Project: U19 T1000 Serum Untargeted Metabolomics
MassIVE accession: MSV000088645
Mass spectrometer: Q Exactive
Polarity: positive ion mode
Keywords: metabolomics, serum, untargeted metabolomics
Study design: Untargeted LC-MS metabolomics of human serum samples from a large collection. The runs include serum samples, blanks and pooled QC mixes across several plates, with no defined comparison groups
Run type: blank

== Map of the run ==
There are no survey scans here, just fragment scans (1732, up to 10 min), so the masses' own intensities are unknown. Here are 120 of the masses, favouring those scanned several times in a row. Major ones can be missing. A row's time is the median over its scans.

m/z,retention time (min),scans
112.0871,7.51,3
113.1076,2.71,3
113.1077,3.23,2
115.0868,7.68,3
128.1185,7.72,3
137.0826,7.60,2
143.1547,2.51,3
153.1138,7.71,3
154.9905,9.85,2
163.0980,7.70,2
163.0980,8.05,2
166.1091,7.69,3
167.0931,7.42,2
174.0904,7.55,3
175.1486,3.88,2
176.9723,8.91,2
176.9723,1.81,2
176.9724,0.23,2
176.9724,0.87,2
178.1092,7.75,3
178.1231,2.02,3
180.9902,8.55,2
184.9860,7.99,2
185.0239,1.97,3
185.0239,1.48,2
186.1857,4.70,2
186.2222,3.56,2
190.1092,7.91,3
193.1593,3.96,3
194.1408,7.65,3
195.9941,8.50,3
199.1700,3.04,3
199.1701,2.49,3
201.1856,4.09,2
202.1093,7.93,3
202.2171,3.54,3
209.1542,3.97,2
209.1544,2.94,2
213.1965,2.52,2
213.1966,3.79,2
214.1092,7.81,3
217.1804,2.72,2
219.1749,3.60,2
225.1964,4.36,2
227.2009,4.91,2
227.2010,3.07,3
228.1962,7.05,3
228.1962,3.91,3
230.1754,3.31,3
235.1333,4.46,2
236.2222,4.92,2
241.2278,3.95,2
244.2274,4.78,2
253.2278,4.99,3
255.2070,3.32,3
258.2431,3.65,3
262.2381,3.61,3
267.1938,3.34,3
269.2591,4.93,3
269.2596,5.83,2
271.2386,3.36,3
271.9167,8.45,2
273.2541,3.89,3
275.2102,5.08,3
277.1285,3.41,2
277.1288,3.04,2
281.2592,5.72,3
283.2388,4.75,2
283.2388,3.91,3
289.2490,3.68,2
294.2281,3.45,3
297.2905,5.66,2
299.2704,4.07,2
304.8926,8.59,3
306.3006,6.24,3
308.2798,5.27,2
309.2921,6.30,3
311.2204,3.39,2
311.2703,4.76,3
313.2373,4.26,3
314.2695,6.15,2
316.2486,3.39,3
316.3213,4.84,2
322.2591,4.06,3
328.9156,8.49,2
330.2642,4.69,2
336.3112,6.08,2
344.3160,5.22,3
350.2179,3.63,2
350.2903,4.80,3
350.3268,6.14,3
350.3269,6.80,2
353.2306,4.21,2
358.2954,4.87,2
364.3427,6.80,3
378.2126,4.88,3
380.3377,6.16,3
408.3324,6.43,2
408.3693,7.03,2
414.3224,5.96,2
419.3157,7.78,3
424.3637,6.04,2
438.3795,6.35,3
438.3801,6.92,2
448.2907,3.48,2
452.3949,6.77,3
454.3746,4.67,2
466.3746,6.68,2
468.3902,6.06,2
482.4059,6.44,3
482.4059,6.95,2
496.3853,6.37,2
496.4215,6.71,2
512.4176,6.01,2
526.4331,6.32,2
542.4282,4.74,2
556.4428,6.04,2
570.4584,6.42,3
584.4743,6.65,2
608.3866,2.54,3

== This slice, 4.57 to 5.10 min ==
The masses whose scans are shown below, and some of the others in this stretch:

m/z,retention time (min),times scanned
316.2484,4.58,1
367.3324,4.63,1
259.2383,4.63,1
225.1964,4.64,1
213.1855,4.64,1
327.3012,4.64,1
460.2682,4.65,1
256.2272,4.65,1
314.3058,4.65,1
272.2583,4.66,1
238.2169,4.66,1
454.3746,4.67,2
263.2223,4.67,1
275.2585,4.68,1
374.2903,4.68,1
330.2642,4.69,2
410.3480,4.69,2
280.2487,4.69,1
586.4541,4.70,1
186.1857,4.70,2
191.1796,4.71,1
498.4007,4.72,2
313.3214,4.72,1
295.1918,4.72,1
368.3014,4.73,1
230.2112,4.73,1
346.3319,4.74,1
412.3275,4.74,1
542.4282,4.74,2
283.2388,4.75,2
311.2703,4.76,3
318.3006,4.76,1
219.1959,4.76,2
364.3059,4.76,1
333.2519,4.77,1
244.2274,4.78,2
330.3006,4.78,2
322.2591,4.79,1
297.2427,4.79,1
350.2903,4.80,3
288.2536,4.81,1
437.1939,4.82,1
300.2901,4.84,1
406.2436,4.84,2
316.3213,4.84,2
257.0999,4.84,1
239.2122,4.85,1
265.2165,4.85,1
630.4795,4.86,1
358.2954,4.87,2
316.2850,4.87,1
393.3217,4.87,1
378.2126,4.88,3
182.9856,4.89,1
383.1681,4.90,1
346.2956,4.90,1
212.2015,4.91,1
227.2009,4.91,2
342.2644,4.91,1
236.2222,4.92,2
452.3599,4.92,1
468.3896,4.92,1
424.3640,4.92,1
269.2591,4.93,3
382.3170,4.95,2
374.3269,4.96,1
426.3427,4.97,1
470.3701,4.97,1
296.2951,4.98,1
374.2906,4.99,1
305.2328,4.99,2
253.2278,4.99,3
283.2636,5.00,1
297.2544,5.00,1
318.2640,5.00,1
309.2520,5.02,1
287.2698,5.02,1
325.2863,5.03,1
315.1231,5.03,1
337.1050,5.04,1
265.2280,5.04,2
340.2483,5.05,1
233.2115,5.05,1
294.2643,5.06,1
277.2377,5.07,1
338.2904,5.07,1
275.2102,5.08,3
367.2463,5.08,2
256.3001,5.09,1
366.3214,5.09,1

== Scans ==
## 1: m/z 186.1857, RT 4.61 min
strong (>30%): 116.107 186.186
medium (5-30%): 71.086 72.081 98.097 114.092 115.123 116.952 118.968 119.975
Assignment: The ion is C11H24NO+.
Fragment ions:
  186.186 = precursor
  116.107 = C6H14NO+ loss of C5H10
  114.092 = C6H12NO+ loss of C5H12
  98.097 = C6H12N+ loss of C5H12O
  72.081 = C4H10N+
  71.086 = C5H11+

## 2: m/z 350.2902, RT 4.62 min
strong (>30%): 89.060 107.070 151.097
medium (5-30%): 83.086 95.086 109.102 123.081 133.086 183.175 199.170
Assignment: Likely formula C18H36O5 ([M+NH4]+, ion C18H40NO5+).
Fragment ions:
  183.175 = C12H23O+
  151.097 = C6H15O4+
  123.081 = C8H11O+
  109.102 = C8H13+
  107.070 = C4H11O3+
  95.086 = C7H11+
  83.086 = C6H11+

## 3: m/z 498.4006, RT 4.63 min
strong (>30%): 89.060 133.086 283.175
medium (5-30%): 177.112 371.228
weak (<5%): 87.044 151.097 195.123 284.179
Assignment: Tentative composition C25H56NO8+.
Chance of each structure for C25H52O8 [M+NH4]+:
  OCCCCCCCCCCCCCOCCOCCOCCOCCOCCOCCO (in silico): 0.09
  CCCCCCCCCCCC(O)COCCOCCOCCOCCOCCOCCO (in silico): 0.03
  other: 0.88
Fragment ions:
  283.175 = C12H27O7+
  177.112 = C8H17O4+
  133.086 = C6H13O3+
  89.060 = C4H9O2+

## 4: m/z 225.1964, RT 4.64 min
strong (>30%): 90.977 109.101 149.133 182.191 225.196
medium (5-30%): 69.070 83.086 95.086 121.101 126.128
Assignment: Likely formula C13H24N2O ([M+H]+, ion C13H25N2O+). This scan alone may not settle the call.
Fragment ions:
  225.196 = precursor
  182.191 = C12H24N+ loss of HNCO
  149.133 = C11H17+ loss of C2H8N2O
  126.128 = C8H16N+ loss of C5H9NO
  109.101 = C8H13+
  95.086 = C7H11+
  83.086 = C6H11+
  69.070 = C5H9+

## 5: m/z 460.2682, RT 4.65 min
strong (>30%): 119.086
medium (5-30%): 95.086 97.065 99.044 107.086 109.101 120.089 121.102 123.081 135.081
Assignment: C25H35N5NaO2+ fits the precursor's mass; [M+Na]+ of C25H35N5O2. Structure not assigned.
Fragment ions:
  135.081 = C9H11O+
  123.081 = C8H11O+
  119.086 = C9H11+
  109.101 = C8H13+
  107.086 = C8H11+
  99.044 = C5H7O2+
  97.065 = C6H9O+
  95.086 = C7H11+

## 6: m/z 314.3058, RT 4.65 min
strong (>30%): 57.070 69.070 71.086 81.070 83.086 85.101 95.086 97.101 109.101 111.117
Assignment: The ion is C19H40NO2+.
Fragment ions:
  111.117 = C8H15+
  109.101 = C8H13+
  97.101 = C7H13+
  95.086 = C7H11+
  85.101 = C6H13+
  83.086 = C6H11+
  81.070 = C6H9+
  71.086 = C5H11+
  69.070 = C5H9+
  57.070 = C4H9+

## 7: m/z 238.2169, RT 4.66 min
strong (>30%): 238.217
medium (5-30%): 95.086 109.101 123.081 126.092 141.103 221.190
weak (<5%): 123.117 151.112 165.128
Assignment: The ion is C15H28NO+.
Fragment ions:
  238.217 = precursor
  221.190 = C15H25O+ loss of NH3
  165.128 = C11H17O+ loss of C4H11N
  151.112 = C10H15O+ loss of C5H13N
  126.092 = C7H12NO+
  123.081 = C8H11O+
  109.101 = C8H13+
  95.086 = C7H11+

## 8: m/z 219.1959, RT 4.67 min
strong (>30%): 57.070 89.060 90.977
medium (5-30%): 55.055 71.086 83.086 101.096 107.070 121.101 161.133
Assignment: Tentatively 1-[2-(2-butoxyethoxy)ethoxy]butane, CCCCOCCOCCOCCCC (C12H26O3, [M+H]+).
Chance of each structure for C12H26O3 [M+H]+:
  1-[2-(2-butoxyethoxy)ethoxy]butane, CCCCOCCOCCOCCCC: 0.67
  other: 0.33
Fragment ions:
  107.070 = C4H11O3+
  101.096 = C6H13O+
  83.086 = C6H11+
  71.086 = C5H11+
  57.070 = C4H9+
  55.055 = C4H7+

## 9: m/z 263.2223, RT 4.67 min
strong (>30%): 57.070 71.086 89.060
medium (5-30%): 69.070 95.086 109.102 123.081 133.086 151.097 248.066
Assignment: Tentatively 2-[2-(2-octoxyethoxy)ethoxy]ethanol, CCCCCCCCOCCOCCOCCO (C14H30O4, [M+H]+).
Chance of each structure for C14H30O4 [M+H]+:
  2-[2-(2-octoxyethoxy)ethoxy]ethanol, CCCCCCCCOCCOCCOCCO: 0.67
  2-[2-[2-(2-ethylhexoxy)ethoxy]ethoxy]ethanol, CCCCC(CC)COCCOCCOCCO: 0.04
  other: 0.29
Fragment ions:
  151.097 = C6H15O4+
  123.081 = C8H11O+
  109.102 = C8H13+
  95.086 = C7H11+
  71.086 = C5H11+
  69.070 = C5H9+
  57.070 = C4H9+

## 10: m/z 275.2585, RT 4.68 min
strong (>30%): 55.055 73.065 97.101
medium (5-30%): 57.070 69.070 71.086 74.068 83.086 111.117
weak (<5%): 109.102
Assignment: Likely formula C16H34O3 ([M+H]+, ion C16H35O3+).
Fragment ions:
  111.117 = C8H15+
  109.102 = C8H13+
  97.101 = C7H13+
  83.086 = C6H11+
  73.065 = C4H9O+
  71.086 = C5H11+
  69.070 = C5H9+
  57.070 = C4H9+
  55.055 = C4H7+

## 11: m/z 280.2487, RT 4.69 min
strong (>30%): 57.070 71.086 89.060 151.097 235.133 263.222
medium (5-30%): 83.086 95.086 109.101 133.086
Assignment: Appears at about the same time as scan 9, and the two masses fit one molecule, C14H30O4, as [M+H]+ there and [M+NH4]+ here. Tentatively 2-[2-(2-octoxyethoxy)ethoxy]ethanol, CCCCCCCCOCCOCCOCCO (C14H30O4, [M+NH4]+).
Chance of each structure for C14H30O4 [M+NH4]+:
  2-[2-(2-octoxyethoxy)ethoxy]ethanol, CCCCCCCCOCCOCCOCCO: 0.55
  2-[2-[2-(2-ethylhexoxy)ethoxy]ethoxy]ethanol, CCCCC(CC)COCCOCCOCCO: 0.04
  other: 0.41
Fragment ions:
  263.222 = C14H31O4+ loss of NH3
  151.097 = C6H15O4+
  109.101 = C8H13+
  95.086 = C7H11+
  83.086 = C6H11+
  71.086 = C5H11+
  57.070 = C4H9+

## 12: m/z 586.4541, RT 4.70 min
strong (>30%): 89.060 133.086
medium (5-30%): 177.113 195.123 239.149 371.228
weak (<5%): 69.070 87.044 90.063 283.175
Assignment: Likely formula C29H60O10 ([M+NH4]+, ion C29H64NO10+).
Fragment ions:
  371.228 = C16H35O9+
  283.175 = C12H27O7+
  239.149 = C10H23O6+
  195.123 = C8H19O5+
  177.113 = C8H17O4+
  133.086 = C6H13O3+
  89.060 = C4H9O2+
  87.044 = C4H7O2+

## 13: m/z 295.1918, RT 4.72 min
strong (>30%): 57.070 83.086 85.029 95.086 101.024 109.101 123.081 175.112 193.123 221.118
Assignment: Likely formula C17H26O4 ([M+H]+, ion C17H27O4+).
Fragment ions:
  221.118 = C13H17O3+ loss of C4H10O
  193.123 = C12H17O2+
  175.112 = C12H15O+
  123.081 = C8H11O+
  109.101 = C8H13+
  101.024 = C4H5O3+
  95.086 = C7H11+
  85.029 = C4H5O2+
  83.086 = C6H11+
  57.070 = C4H9+

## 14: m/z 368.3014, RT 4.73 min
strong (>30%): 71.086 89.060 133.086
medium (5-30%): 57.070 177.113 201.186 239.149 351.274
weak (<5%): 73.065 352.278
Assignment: Likely formula C18H38O6 ([M+NH4]+, ion C18H42NO6+). Class: Organooxygen compounds.
Chance of each structure for C18H38O6 [M+NH4]+:
  3,6,9,12,15-Pentaoxatricosan-1-ol, CCCCCCCCOCCOCCOCCOCCOCCO: 0.29
  CCC(C)CCCCOCCOCCOCCOCCOCCO: 0.11
  other: 0.60
Fragment ions:
  351.274 = C18H39O6+ loss of NH3
  239.149 = C10H23O6+
  201.186 = C12H25O2+
  177.113 = C8H17O4+
  133.086 = C6H13O3+
  89.060 = C4H9O2+
  73.065 = C4H9O+
  71.086 = C5H11+
  57.070 = C4H9+

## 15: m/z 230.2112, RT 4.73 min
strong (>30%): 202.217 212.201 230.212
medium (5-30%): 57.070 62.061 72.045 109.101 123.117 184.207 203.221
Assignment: Tentative composition C13H28NO2+.
Fragment ions:
  230.212 = precursor
  212.201 = C13H26NO+ loss of H2O
  202.217 = C12H28NO+ loss of CO
  184.207 = C12H26N+ loss of CH2O2
  109.101 = C8H13+
  72.045 = C3H6NO+
  62.061 = C2H8NO+
  57.070 = C4H9+

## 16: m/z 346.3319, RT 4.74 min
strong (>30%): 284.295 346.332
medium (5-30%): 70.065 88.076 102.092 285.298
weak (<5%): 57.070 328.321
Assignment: [M+H]+ of C20H43NO3; a weak lead is 2-[2-(2-hydroxyethoxy)ethyl-tetradecylamino]ethanol, CCCCCCCCCCCCCCN(CCO)CCOCCO or something close to it.
Fragment ions:
  346.332 = precursor
  328.321 = C20H42NO2+ loss of H2O
  284.295 = C18H38NO+ loss of C2H6O2
  102.092 = C5H12NO+
  88.076 = C4H10NO+
  70.065 = C4H8N+
  57.070 = C4H9+

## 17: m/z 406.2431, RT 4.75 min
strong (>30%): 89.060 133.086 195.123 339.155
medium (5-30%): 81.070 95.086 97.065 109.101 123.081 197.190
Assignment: Tentative composition C19H36NO8+. This scan alone may not settle the call.
Fragment ions:
  197.190 = C13H25O+
  195.123 = C8H19O5+
  133.086 = C6H13O3+
  123.081 = C8H11O+
  109.101 = C8H13+
  97.065 = C6H9O+
  95.086 = C7H11+
  89.060 = C4H9O2+
  81.070 = C6H9+

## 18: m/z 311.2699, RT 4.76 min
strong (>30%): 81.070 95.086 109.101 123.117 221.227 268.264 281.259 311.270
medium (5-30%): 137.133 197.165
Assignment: The ion is C18H35N2O2+.
Fragment ions:
  311.270 = precursor
  281.259 = C17H33N2O+ loss of CH2O
  268.264 = C17H34NO+ loss of HNCO
  221.227 = C16H29+ loss of C2H6N2O2
  197.165 = C11H21N2O+
  137.133 = C10H17+
  109.101 = C8H13+
  95.086 = C7H11+
  81.070 = C6H9+

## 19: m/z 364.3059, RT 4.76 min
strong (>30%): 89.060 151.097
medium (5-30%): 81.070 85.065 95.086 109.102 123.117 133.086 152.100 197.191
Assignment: Likely formula C19H38O5 ([M+NH4]+, ion C19H42NO5+).
Fragment ions:
  197.191 = C13H25O+
  151.097 = C6H15O4+
  109.102 = C8H13+
  95.086 = C7H11+
  85.065 = C5H9O+
  81.070 = C6H9+

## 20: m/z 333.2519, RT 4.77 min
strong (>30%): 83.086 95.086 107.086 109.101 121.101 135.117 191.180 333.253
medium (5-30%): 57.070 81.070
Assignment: The ion is C18H34N2NaO2+. Another ion of the same compound would help confirm this.
Fragment ions:
  333.253 = precursor
  191.180 = C14H23+
  135.117 = C10H15+
  109.101 = C8H13+
  107.086 = C8H11+
  95.086 = C7H11+
  83.086 = C6H11+
  81.070 = C6H9+
  57.070 = C4H9+

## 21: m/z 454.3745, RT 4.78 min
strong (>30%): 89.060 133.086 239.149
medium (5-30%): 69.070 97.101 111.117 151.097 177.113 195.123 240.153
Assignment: [M+NH4]+ of C23H48O7; a weak lead is CCCCCCCCCCCOCCOCCOCCOCCOCCOCCO or something close to it.
Fragment ions:
  239.149 = C10H23O6+
  195.123 = C8H19O5+
  177.113 = C8H17O4+
  151.097 = C6H15O4+
  133.086 = C6H13O3+
  111.117 = C8H15+
  97.101 = C7H13+
  89.060 = C4H9O2+
  69.070 = C5H9+

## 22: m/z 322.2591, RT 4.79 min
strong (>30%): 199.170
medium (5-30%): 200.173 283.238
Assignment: The ion is C16H36NO5+. Some main peaks are unassigned, so the spectrum may be mixed.

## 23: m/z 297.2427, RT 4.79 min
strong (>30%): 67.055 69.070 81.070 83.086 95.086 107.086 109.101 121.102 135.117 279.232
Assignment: The ion is C18H33O3+.
Fragment ions:
  279.232 = C18H31O2+ loss of H2O
  135.117 = C10H15+
  109.101 = C8H13+
  107.086 = C8H11+
  95.086 = C7H11+
  83.086 = C6H11+
  81.070 = C6H9+
  69.070 = C5H9+
  67.055 = C5H7+

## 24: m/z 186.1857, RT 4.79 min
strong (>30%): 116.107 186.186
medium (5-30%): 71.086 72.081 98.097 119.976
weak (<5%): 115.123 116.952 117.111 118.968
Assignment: Likely formula C11H23NO ([M+H]+, ion C11H24NO+).
Chance of each structure for C11H23NO [M+H]+:
  CCC(C)CNC(=O)C(C)C(C)C (in silico): 0.09
  2,3-dimethyl-N-(3-methylbutyl)butanamide, CC(C)CCNC(=O)C(C)C(C)C: 0.03
  N-[(2S)-2-methylbutyl]hexanamide, CCCCCC(=O)NCC(C)CC: 0.03
  other: 0.85
Fragment ions:
  186.186 = precursor
  116.107 = C6H14NO+ loss of C5H10
  98.097 = C6H12N+ loss of C5H12O
  72.081 = C4H10N+
  71.086 = C5H11+

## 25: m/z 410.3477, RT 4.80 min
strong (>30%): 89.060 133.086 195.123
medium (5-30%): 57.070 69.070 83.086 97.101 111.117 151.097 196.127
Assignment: Likely formula C21H44O6 ([M+NH4]+, ion C21H48NO6+).
Fragment ions:
  195.123 = C8H19O5+
  151.097 = C6H15O4+
  111.117 = C8H15+
  97.101 = C7H13+
  83.086 = C6H11+
  69.070 = C5H9+
  57.070 = C4H9+

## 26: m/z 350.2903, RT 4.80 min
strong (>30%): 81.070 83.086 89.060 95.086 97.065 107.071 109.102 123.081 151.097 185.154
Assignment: Likely formula C18H36O5 ([M+NH4]+, ion C18H40NO5+).
Fragment ions:
  185.154 = C11H21O2+
  151.097 = C6H15O4+
  123.081 = C8H11O+
  109.102 = C8H13+
  107.071 = C4H11O3+
  97.065 = C6H9O+
  95.086 = C7H11+
  83.086 = C6H11+
  81.070 = C6H9+

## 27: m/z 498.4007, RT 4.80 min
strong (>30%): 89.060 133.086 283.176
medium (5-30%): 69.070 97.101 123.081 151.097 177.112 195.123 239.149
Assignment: Tentative composition C25H56NO8+.
Chance of each structure for C25H52O8 [M+NH4]+:
  OCCCCCCCCCCCCCOCCOCCOCCOCCOCCOCCO (in silico): 0.09
  CCCCCCCCCCCC(O)COCCOCCOCCOCCOCCOCCO (in silico): 0.03
  other: 0.88
Fragment ions:
  283.176 = C12H27O7+
  239.149 = C10H23O6+
  195.123 = C8H19O5+
  177.112 = C8H17O4+
  151.097 = C6H15O4+
  133.086 = C6H13O3+
  123.081 = C8H11O+
  97.101 = C7H13+
  89.060 = C4H9O2+
  69.070 = C5H9+

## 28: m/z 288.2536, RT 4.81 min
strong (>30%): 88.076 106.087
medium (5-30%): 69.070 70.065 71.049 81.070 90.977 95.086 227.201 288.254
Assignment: Formula C16H33NO3, ion [M+H]+. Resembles Lauryl diethanolamide (CCCCCCCCCCCC(=O)N(CCO)CCO) but not peak for peak; possibly an isomer. Chain isomers are possible.
Fragment ions:
  288.254 = precursor
  227.201 = C14H27O2+ loss of C2H7NO
  106.087 = C4H12NO2+
  95.086 = C7H11+
  88.076 = C4H10NO+
  81.070 = C6H9+
  70.065 = C4H8N+

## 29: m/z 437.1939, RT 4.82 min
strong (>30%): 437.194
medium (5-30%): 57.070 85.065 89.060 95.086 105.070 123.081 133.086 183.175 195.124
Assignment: Tentative composition C24H30NaO6+. This scan alone may not settle the call.
Chance of each structure for C24H30O6 [M+Na]+:
  Eplerenone, COC(=O)C1CC2=CC(=O)CCC2(C)C23OC2CC2(C)C(CCC24CCC(=O)O4)C13: 0.22
  other: 0.78
Fragment ions:
  437.194 = precursor
  195.124 = C8H19O5+
  183.175 = C12H23O+
  123.081 = C8H11O+
  105.070 = C8H9+
  95.086 = C7H11+
  85.065 = C5H9O+
  57.070 = C4H9+

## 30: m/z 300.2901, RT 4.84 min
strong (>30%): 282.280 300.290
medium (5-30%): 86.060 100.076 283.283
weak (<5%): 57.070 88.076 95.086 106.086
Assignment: Tentative: SPB 18:1;O2 (C18H37NO2, [M+H]+).
Fragment ions:
  300.290 = precursor
  282.280 = C18H36NO+ loss of H2O
  95.086 = C7H11+
  86.060 = C4H8NO+

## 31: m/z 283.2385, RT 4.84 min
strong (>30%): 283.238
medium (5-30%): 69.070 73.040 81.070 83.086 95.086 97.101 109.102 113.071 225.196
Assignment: Formula only (level 4): ion C16H31N2O2+; adduct uncertain.
Fragment ions:
  283.238 = precursor
  225.196 = C13H25N2O+ loss of C3H6O
  113.071 = C5H9N2O+
  109.102 = C8H13+
  97.101 = C7H13+
  95.086 = C7H11+
  83.086 = C6H11+
  81.070 = C6H9+
  73.040 = C2H5N2O+
  69.070 = C5H9+

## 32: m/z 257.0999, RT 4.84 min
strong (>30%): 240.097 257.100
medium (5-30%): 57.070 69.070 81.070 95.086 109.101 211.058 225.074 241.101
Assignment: Losses from the precursor: CH4O to 225.074, C2H6O to 211.058. Candidate ion formulas, none certain: C16H17OS+, score 0.52; C10H18NaO6+, score 0.13. Under C16H17OS+: assigned ions: 225.074 C15H13S+, 211.058 C14H11S+, 109.101 C8H13+, 95.086 C7H11+, 81.070 C6H9+, 69.070 C5H9+, 57.070 C4H9+.

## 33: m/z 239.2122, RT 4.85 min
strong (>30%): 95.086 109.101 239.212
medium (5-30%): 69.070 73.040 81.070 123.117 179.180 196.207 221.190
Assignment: Losses from the precursor: HNCO to 196.207. Candidate ion formulas, none certain: C14H27N2O+, score 0.65. Under C14H27N2O+: assigned product ions: 196.207 C13H26N+, 179.180 C13H23+, 109.101 C8H13+, 95.086 C7H11+, 81.070 C6H9+, 73.040 C2H5N2O+, 69.070 C5H9+.

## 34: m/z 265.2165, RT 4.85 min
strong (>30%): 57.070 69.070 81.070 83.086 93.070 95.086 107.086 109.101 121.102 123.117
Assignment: The ion is C17H29O2+.
Fragment ions:
  109.101 = C8H13+
  107.086 = C8H11+
  95.086 = C7H11+
  93.070 = C7H9+
  83.086 = C6H11+
  81.070 = C6H9+
  69.070 = C5H9+
  57.070 = C4H9+

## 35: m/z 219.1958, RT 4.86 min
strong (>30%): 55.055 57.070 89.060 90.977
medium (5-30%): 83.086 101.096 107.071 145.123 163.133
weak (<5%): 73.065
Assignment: Tentatively 1-[2-(2-butoxyethoxy)ethoxy]butane, CCCCOCCOCCOCCCC (C12H26O3, [M+H]+). Class: Organooxygen compounds.
Chance of each structure for C12H26O3 [M+H]+:
  1-[2-(2-butoxyethoxy)ethoxy]butane, CCCCOCCOCCOCCCC: 0.69
  other: 0.31
Fragment ions:
  163.133 = C8H19O3+ loss of C4H8
  145.123 = C8H17O2+ loss of C4H10O
  107.071 = C4H11O3+
  101.096 = C6H13O+
  83.086 = C6H11+
  73.065 = C4H9O+
  57.070 = C4H9+
  55.055 = C4H7+

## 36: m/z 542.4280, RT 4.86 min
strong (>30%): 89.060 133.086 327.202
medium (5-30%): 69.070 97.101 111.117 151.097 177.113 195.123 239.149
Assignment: Likely formula C27H56O9 ([M+NH4]+, ion C27H60NO9+).
Chance of each structure for C27H56O9 [M+NH4]+:
  CCCCCCCCCCCOCCOCCOCCOCCOCCOCCOCCOCCO: 0.13
  other: 0.87
Fragment ions:
  327.202 = C14H31O8+
  239.149 = C10H23O6+
  195.123 = C8H19O5+
  177.113 = C8H17O4+
  151.097 = C6H15O4+
  133.086 = C6H13O3+
  111.117 = C8H15+
  97.101 = C7H13+
  89.060 = C4H9O2+
  69.070 = C5H9+

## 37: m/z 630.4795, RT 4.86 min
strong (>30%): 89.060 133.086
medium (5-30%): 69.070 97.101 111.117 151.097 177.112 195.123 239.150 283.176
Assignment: Likely formula C31H64O11 ([M+NH4]+, ion C31H68NO11+).
Chance of each structure for C31H64O11 [M+NH4]+:
  CCCCCCCCCCCOCCOCCOCCOCCOCCOCCOCCOCCOCCOCCO: 0.35
  CCCCCC(CCCCC)OCCOCCOCCOCCOCCOCCOCCOCCOCCOCCO: 0.07
  other: 0.58
Fragment ions:
  283.176 = C12H27O7+
  239.150 = C10H23O6+
  195.123 = C8H19O5+
  177.112 = C8H17O4+
  151.097 = C6H15O4+
  133.086 = C6H13O3+
  111.117 = C8H15+
  97.101 = C7H13+
  89.060 = C4H9O2+
  69.070 = C5H9+

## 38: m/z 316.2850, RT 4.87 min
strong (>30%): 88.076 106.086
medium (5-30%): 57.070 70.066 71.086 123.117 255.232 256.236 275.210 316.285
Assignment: [M+H]+ of C18H37NO3; a weak lead is N,N-bis(2-hydroxyethyl)tetradecanamide, CCCCCCCCCCCCCC(=O)N(CCO)CCO or something close to it. Class: Fatty Acyls.
Fragment ions:
  316.285 = precursor
  255.232 = C16H31O2+ loss of C2H7NO
  106.086 = C4H12NO2+
  88.076 = C4H10NO+
  71.086 = C5H11+
  70.066 = C4H8N+
  57.070 = C4H9+

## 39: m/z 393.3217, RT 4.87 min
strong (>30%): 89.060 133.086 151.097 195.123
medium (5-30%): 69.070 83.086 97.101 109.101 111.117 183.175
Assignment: Likely formula C21H44O6 ([M+H]+, ion C21H45O6+).
Fragment ions:
  195.123 = C8H19O5+
  183.175 = C12H23O+
  151.097 = C6H15O4+
  111.117 = C8H15+
  109.101 = C8H13+
  97.101 = C7H13+
  83.086 = C6H11+
  69.070 = C5H9+

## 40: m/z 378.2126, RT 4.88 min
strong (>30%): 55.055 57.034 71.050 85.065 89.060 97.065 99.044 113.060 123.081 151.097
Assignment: Tentative composition C17H32NO8+.
Fragment ions:
  151.097 = C6H15O4+
  123.081 = C8H11O+
  113.060 = C6H9O2+
  99.044 = C5H7O2+
  97.065 = C6H9O+
  89.060 = C4H9O2+
  85.065 = C5H9O+
  71.050 = C4H7O+
  57.034 = C3H5O+
  55.055 = C4H7+

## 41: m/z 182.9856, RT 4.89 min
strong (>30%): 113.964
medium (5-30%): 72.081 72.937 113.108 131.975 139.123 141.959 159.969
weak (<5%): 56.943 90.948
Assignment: Likely inorganic or metal-containing ion.

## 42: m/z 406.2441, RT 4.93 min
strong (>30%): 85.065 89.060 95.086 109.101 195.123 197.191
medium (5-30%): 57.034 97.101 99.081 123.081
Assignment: Likely formula C19H32O8 ([M+NH4]+, ion C19H36NO8+).
Fragment ions:
  197.191 = C13H25O+
  195.123 = C8H19O5+
  123.081 = C8H11O+
  109.101 = C8H13+
  99.081 = C6H11O+
  97.101 = C7H13+
  95.086 = C7H11+
  89.060 = C4H9O2+
  85.065 = C5H9O+
  57.034 = C3H5O+

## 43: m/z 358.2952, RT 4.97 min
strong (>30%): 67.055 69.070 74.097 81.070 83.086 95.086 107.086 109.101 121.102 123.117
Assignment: The ion is C20H40NO4+.
Fragment ions:
  109.101 = C8H13+
  107.086 = C8H11+
  95.086 = C7H11+
  83.086 = C6H11+
  81.070 = C6H9+
  69.070 = C5H9+
  67.055 = C5H7+

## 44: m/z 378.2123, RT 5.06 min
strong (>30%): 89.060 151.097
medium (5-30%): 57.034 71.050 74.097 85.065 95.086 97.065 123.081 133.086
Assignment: Tentative composition C17H32NO8+.
Fragment ions:
  151.097 = C6H15O4+
  133.086 = C6H13O3+
  123.081 = C8H11O+
  97.065 = C6H9O+
  95.086 = C7H11+
  89.060 = C4H9O2+
  85.065 = C5H9O+
  71.050 = C4H7O+
  57.034 = C3H5O+

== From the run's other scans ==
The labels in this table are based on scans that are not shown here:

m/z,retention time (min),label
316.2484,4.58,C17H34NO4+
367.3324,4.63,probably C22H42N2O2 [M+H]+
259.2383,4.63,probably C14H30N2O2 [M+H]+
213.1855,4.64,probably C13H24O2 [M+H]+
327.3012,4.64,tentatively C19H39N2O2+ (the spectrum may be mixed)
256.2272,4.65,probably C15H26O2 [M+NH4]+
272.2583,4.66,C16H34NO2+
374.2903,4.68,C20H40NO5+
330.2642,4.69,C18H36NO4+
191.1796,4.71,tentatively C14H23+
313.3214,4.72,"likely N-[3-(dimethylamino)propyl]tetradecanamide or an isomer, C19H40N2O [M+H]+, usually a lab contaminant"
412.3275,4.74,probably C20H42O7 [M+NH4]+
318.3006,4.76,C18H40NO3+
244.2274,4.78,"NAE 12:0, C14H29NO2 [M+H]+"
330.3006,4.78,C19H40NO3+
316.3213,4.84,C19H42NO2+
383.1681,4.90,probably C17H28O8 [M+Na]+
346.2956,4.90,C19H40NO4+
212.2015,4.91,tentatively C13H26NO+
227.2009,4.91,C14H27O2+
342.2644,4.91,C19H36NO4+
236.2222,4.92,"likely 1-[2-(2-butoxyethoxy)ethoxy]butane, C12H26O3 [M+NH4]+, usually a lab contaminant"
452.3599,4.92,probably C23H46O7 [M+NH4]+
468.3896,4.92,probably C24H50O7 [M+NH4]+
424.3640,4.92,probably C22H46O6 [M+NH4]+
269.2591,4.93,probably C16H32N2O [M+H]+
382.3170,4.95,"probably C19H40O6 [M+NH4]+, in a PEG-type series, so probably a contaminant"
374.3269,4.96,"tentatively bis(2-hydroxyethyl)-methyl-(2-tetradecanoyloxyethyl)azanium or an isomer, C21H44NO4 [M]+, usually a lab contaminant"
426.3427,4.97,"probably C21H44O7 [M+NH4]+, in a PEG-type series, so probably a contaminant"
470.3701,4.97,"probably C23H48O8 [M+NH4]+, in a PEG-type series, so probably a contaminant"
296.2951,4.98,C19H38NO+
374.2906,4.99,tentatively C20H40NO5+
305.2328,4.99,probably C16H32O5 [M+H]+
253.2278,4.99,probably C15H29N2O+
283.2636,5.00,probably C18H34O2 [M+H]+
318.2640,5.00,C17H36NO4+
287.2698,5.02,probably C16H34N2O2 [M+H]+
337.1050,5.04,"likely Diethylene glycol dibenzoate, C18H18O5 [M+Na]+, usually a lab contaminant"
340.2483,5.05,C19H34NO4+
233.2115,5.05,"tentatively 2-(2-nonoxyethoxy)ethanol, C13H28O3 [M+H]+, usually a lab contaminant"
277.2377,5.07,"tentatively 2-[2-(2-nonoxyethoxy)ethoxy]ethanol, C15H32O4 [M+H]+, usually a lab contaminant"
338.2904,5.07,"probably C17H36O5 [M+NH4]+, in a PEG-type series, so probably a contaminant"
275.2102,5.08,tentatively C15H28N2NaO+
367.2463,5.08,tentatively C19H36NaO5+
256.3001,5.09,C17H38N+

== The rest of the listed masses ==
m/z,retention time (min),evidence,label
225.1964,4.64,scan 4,probably C13H24N2O [M+H]+
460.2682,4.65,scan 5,probably C25H35N5O2 [M+Na]+
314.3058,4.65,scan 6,C19H40NO2+
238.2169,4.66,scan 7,C15H28NO+
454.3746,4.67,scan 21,"tentatively CCCCCCCCCCCOCCOCCOCCOCCOCCOCCO or an isomer, C23H48O7 [M+NH4]+, usually a lab contaminant"
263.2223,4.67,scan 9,"tentatively 2-[2-(2-octoxyethoxy)ethoxy]ethanol, C14H30O4 [M+H]+, usually a lab contaminant"
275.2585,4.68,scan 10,probably C16H34O3 [M+H]+
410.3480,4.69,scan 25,"probably C21H44O6 [M+NH4]+, in a PEG-type series, so probably a contaminant"
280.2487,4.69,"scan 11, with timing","probably [M+NH4]+ of the molecule that gives 263.2223 (tentatively 2-[2-(2-octoxyethoxy)ethoxy]ethanol), usually a lab contaminant"
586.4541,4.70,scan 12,"probably C29H60O10 [M+NH4]+, in a PEG-type series, so probably a contaminant"
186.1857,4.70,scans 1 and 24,probably C11H23NO [M+H]+
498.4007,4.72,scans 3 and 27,"tentatively C25H56NO8+, in a PEG-type series, so probably a contaminant"
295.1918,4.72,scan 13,probably C17H26O4 [M+H]+
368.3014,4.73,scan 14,probably C18H38O6 [M+NH4]+
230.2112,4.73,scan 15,tentatively C13H28NO2+
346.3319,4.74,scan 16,"tentatively 2-[2-(2-hydroxyethoxy)ethyl-tetradecylamino]ethanol or an isomer, C20H43NO3 [M+H]+, usually a lab contaminant"
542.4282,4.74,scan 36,"probably C27H56O9 [M+NH4]+, in a PEG-type series, so probably a contaminant"
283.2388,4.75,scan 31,C16H31N2O2+
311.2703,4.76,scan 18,C18H35N2O2+
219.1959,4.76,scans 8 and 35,"tentatively 1-[2-(2-butoxyethoxy)ethoxy]butane, C12H26O3 [M+H]+, usually a lab contaminant"
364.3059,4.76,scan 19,probably C19H38O5 [M+NH4]+
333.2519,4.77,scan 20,probably C18H34N2NaO2+
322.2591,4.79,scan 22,probably C16H36NO5+ (the spectrum may be mixed)
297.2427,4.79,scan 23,C18H33O3+
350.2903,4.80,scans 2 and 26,probably C18H36O5 [M+NH4]+
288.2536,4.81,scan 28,"tentatively Lauryl diethanolamide or an isomer, C16H33NO3 [M+H]+, usually a lab contaminant"
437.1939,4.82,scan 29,tentatively C24H30NaO6+
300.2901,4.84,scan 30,"tentatively SPB 18:1;O2 or an isomer, C18H37NO2 [M+H]+"
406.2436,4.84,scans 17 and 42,probably C19H32O8 [M+NH4]+
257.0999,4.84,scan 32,no label
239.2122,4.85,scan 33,no label
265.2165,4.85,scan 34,C17H29O2+
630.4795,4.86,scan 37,"probably C31H64O11 [M+NH4]+, in a PEG-type series, so probably a contaminant"
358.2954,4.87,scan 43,C20H40NO4+
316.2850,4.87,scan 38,"tentatively N,N-bis(2-hydroxyethyl)tetradecanamide or an isomer, C18H37NO3 [M+H]+, usually a lab contaminant"
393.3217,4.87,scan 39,probably C21H44O6 [M+H]+
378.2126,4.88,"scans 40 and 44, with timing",probably [M+NH4]+ of the molecule that gives 383.1681 (C17H28O8)
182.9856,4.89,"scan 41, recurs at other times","probably an inorganic or metal-containing ion (perhaps background, or a peak's tail)"
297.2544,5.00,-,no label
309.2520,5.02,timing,probably [M+Na]+ of the molecule that gives 287.2698 (C16H34N2O2)
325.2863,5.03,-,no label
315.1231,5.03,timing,"probably [M+H]+ of the molecule that gives 337.1050 (likely Diethylene glycol dibenzoate), usually a lab contaminant"
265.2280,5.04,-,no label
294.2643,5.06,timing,"probably [M+NH4]+ of the molecule that gives 277.2377 (tentatively 2-[2-(2-nonoxyethoxy)ethoxy]ethanol), usually a lab contaminant"
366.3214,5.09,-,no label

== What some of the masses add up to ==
- At 4.67 min, 2 masses probably come from one molecule, tentatively 2-[2-(2-octoxyethoxy)ethoxy]ethanol (C14H30O4), usually a lab contaminant: 263.2223 [M+H]+ and 280.2487 [M+NH4]+.
- At 4.90 min, 2 masses probably come from one molecule, C17H28O8: 383.1681 [M+Na]+ and 378.2126 [M+NH4]+.
- At 5.02 min, 2 masses probably come from one molecule, C16H34N2O2: 287.2698 [M+H]+ and 309.2520 [M+Na]+.
- At 5.04 min, 2 masses probably come from one molecule, likely Diethylene glycol dibenzoate (C18H18O5), usually a lab contaminant: 337.1050 [M+Na]+ and 315.1231 [M+H]+.
- At 5.07 min, 2 masses probably come from one molecule, tentatively 2-[2-(2-nonoxyethoxy)ethoxy]ethanol (C15H32O4), usually a lab contaminant: 277.2377 [M+H]+ and 294.2643 [M+NH4]+.